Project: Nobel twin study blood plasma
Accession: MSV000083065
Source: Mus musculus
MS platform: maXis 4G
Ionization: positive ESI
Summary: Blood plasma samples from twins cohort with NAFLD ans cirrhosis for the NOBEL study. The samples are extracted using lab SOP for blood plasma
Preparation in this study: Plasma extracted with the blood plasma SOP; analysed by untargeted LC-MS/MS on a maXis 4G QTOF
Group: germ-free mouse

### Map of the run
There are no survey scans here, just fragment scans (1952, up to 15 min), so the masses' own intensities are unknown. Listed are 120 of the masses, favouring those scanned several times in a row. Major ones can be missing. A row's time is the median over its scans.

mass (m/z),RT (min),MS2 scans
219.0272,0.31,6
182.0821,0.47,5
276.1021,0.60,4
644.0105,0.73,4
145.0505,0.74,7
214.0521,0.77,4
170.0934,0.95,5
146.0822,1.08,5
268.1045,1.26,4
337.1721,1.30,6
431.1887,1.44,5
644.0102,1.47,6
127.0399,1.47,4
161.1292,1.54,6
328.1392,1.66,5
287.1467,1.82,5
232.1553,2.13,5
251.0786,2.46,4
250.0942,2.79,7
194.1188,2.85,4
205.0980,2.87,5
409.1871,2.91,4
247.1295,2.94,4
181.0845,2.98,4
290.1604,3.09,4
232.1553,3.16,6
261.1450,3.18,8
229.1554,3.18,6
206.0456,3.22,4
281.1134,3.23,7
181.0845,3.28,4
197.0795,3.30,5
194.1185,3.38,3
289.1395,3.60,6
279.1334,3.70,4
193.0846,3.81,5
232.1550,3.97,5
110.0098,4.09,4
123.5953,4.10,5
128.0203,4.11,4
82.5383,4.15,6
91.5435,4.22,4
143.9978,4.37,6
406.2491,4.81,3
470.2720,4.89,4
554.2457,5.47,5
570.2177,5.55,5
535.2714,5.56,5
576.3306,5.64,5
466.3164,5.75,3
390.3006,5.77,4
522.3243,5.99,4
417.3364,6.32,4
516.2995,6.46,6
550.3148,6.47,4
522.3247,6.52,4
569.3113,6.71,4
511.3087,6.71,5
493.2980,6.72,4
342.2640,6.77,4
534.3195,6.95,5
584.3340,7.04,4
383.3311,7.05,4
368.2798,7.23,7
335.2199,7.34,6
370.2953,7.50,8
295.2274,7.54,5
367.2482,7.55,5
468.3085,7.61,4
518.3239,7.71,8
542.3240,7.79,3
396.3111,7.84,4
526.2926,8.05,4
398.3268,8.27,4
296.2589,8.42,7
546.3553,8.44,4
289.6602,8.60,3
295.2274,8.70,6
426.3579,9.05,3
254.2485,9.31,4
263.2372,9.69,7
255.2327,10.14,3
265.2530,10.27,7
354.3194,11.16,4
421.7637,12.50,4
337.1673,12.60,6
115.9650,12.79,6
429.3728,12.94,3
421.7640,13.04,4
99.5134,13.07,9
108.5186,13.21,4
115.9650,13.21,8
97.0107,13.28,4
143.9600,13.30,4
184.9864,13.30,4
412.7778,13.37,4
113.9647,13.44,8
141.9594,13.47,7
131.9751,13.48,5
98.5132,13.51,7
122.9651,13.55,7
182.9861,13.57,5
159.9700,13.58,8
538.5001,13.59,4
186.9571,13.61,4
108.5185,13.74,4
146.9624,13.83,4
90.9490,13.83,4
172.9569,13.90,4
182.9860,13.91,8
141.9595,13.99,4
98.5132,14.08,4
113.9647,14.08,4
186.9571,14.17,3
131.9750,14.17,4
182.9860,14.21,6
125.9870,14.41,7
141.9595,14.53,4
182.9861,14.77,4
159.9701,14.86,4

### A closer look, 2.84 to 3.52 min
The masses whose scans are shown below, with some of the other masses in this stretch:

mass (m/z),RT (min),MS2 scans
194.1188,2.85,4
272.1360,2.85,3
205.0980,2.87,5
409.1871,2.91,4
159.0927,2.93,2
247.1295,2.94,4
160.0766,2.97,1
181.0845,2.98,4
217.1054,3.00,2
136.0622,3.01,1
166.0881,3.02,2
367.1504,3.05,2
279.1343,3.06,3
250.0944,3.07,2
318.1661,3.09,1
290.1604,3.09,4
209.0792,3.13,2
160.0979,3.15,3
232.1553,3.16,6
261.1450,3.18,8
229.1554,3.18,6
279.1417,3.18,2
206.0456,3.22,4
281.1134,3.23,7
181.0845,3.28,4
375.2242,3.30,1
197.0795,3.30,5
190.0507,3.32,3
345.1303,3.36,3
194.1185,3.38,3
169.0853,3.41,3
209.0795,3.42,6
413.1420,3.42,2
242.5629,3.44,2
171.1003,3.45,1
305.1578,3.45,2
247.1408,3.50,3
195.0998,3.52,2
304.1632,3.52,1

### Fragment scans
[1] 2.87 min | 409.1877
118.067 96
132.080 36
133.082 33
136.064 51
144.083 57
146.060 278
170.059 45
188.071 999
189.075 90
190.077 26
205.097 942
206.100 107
Ion formula C22H25N4O4+; adduct and structure open. Likely class: Indoles and derivatives.
Annotated peaks: 118.067 C8H8N+; 146.060 C9H8NO+; 188.071 C11H10NO2+

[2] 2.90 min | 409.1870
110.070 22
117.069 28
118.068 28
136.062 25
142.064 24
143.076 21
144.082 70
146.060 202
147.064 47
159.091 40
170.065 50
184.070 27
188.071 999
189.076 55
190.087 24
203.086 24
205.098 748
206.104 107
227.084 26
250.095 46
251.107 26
Ion formula C22H25N4O4+; adduct and structure open. Likely class: Indoles and derivatives.
Annotated peaks: 144.082 C10H10N+; 146.060 C9H8NO+; 188.071 C11H10NO2+; 205.098 C11H13N2O2+

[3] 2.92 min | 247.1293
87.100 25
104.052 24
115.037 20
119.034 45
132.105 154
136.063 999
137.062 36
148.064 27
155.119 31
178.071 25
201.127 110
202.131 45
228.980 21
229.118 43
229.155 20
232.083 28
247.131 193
Ion formula C10H19N2O5+; adduct and structure open. A better scan would help confirm this.

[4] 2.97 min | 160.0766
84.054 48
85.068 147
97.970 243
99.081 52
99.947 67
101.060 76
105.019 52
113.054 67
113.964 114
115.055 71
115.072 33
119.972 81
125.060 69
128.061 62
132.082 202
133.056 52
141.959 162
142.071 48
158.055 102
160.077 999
Tentative composition C10H10NO+. Possibly formed in the source.

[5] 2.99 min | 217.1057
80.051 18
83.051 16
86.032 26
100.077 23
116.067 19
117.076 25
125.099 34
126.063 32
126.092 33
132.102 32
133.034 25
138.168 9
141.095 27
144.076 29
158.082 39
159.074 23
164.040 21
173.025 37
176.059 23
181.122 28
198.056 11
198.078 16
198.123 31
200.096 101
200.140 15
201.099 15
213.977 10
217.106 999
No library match. No confident formula. Fragments with one fitting formula: 158.082 C7H12NO3+, 126.092 C7H12NO+, 80.051 C5H6N+.

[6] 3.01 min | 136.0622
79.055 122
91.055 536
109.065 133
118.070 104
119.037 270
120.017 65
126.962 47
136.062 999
Tentative composition C5H6N5+. The call may need more than this one scan.

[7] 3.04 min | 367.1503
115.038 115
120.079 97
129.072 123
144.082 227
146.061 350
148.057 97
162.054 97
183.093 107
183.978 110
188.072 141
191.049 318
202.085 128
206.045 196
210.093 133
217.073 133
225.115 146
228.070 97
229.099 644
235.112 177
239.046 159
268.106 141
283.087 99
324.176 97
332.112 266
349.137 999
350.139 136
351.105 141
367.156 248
Tentative composition C17H23N2O7+. A better scan would help confirm this.

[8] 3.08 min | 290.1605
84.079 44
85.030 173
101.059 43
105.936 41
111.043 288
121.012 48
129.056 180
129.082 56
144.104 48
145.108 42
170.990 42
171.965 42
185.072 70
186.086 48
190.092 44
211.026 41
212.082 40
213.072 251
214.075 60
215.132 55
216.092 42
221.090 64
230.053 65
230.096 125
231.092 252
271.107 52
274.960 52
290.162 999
Fragments are those of a acylcarnitine. Mass fits CAR 6:1;O2, C13H23NO6, as [M+H]+.
Annotated peaks: 85.030 C4H5O2+; 101.059 C5H9O2+; 129.056 C6H9O3+; 290.162 precursor

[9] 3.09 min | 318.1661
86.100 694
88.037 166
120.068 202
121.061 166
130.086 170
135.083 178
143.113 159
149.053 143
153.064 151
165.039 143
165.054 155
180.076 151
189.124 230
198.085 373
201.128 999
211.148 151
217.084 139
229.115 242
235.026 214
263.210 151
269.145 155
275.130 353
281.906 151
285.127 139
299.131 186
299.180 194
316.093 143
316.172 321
Tentative composition C13H24N3O6+. Some main peaks are unassigned, so the spectrum may be mixed.

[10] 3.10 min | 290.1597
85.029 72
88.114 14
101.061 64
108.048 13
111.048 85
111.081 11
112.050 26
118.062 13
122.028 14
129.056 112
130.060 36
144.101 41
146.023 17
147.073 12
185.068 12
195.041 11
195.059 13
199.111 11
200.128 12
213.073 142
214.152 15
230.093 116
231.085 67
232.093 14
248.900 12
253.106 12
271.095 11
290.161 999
Ion formula C13H24NO6+; adduct and structure open.

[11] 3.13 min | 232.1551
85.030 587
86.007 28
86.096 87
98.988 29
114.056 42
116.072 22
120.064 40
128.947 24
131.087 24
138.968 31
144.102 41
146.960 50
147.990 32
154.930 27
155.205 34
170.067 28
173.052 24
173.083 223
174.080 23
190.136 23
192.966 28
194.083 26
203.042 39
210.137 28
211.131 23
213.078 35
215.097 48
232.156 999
Lipid: CAR 4:0 (C11H21NO4, [M+H]+).
Annotated peaks: 85.030 C4H5O2+; 86.096 C5H12N+; 114.056 C5H8NO2+; 131.087 C10H11+; 144.102 C7H14NO2+ loss of C4H8O2; 173.083 C8H13O4+ loss of C3H9N; 232.156 precursor

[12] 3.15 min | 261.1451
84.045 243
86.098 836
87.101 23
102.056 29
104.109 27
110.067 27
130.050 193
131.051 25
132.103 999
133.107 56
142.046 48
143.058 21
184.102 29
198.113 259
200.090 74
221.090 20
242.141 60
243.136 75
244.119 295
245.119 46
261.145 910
Putatively gamma-Glutamylleucine (C11H20N2O5, [M+H]+): CC(C)CC(N=C(O)CCC(N)C(=O)O)C(=O)O No standard was run, so an isomer is possible. (Organic acids and derivatives > Carboxylic acids and derivatives).
Annotated peaks: 84.045 C4H6NO+; 86.098 C5H12N+; 102.056 C4H8NO2+; 130.050 C5H8NO3+; 132.103 C6H14NO2+; 243.136 C11H19N2O4+ loss of H2O; 244.119 C11H18NO5+ loss of NH3; 261.145 precursor

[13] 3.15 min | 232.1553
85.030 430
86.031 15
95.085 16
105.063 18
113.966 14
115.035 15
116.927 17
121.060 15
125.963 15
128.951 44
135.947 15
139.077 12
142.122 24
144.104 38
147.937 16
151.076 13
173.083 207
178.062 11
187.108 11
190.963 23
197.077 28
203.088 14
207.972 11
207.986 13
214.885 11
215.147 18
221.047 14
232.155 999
Fragments are those of a acylcarnitine. Mass fits CAR 4:0, C11H21NO4, as [M+H]+. Branching and the place of the chain on the backbone are not determined.
Annotated peaks: 85.030 C4H5O2+; 173.083 C8H13O4+ loss of C3H9N; 232.155 precursor

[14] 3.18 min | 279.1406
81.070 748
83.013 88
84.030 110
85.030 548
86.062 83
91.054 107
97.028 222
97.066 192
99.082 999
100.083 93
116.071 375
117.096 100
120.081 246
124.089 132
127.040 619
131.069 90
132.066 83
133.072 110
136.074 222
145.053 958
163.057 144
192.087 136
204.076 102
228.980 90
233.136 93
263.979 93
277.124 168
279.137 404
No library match. No confident formula. Fragments with one fitting formula: 99.082 C6H11O+, 97.066 C6H9O+, 91.054 C7H7+, 85.030 C4H5O2+, 83.013 C4H3O2+, 81.070 C6H9+.

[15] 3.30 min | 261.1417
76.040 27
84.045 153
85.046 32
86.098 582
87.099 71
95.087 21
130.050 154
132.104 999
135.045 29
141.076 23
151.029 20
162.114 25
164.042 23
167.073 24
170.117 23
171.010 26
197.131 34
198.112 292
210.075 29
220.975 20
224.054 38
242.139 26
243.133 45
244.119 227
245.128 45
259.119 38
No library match. No confident formula. Fragments with one fitting formula: 86.098 C5H12N+.

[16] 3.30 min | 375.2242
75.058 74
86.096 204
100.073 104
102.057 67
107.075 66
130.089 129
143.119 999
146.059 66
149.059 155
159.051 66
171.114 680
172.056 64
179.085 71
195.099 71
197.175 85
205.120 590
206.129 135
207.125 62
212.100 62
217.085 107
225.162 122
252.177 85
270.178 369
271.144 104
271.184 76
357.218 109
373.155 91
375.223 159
Tentative composition C16H31N4O6+.
Annotated peaks: 86.096 C5H12N+; 143.119 C7H15N2O+; 149.059 C7H7N3O+•; 171.114 C8H15N2O2+; 195.099 C6H15N2O5+; 205.120 C8H17N2O4+; 225.162 C12H21N2O2+; 271.144 C13H21NO5+•; 375.223 precursor

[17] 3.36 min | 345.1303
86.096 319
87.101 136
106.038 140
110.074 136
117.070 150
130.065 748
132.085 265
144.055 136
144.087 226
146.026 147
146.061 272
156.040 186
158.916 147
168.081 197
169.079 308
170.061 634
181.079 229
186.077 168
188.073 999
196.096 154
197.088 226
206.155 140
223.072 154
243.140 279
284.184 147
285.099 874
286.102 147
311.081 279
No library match. No confident formula. Fragments with one fitting formula: 117.070 C9H9+, 86.096 C5H12N+.

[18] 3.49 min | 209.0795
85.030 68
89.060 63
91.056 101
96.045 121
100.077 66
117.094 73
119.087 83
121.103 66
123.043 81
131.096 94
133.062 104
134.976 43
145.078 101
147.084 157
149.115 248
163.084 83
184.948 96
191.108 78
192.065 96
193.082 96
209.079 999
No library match. No confident formula. Fragments with one fitting formula: 145.078 C9H9N2+, 100.077 C5H10NO+, 89.060 C4H9O2+, 85.030 C4H5O2+.

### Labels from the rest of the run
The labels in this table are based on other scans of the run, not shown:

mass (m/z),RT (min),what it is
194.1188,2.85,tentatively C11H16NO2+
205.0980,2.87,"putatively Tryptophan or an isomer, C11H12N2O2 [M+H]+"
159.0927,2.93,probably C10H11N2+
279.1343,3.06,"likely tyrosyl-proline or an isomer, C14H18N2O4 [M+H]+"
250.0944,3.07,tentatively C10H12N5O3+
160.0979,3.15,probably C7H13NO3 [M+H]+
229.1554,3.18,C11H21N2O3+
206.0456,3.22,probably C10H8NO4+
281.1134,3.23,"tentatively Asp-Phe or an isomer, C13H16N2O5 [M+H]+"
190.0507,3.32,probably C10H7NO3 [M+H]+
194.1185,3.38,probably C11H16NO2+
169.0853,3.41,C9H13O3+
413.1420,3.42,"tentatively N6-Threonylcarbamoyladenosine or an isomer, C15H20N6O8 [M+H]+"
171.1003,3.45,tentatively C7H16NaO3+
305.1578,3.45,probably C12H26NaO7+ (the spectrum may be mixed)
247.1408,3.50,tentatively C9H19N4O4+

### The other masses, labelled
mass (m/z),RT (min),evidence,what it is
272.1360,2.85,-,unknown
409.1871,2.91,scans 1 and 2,C22H25N4O4+
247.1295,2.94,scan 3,probably C10H19N2O5+
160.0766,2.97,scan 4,tentatively C10H10NO+
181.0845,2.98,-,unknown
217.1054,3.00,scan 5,unknown
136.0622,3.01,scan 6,tentatively C5H6N5+
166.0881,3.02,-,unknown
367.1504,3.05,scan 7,tentatively C17H23N2O7+
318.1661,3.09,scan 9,tentatively C13H24N3O6+ (the spectrum may be mixed)
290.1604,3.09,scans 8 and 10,"CAR 6:1;O2, C13H23NO6 [M+H]+"
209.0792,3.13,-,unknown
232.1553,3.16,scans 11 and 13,"CAR 4:0, C11H21NO4 [M+H]+"
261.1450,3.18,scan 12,"putatively gamma-Glutamylleucine or an isomer, C11H20N2O5 [M+H]+"
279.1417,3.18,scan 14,unknown
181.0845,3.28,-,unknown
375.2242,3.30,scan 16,tentatively C16H31N4O6+
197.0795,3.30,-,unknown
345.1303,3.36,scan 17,unknown
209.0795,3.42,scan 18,unknown
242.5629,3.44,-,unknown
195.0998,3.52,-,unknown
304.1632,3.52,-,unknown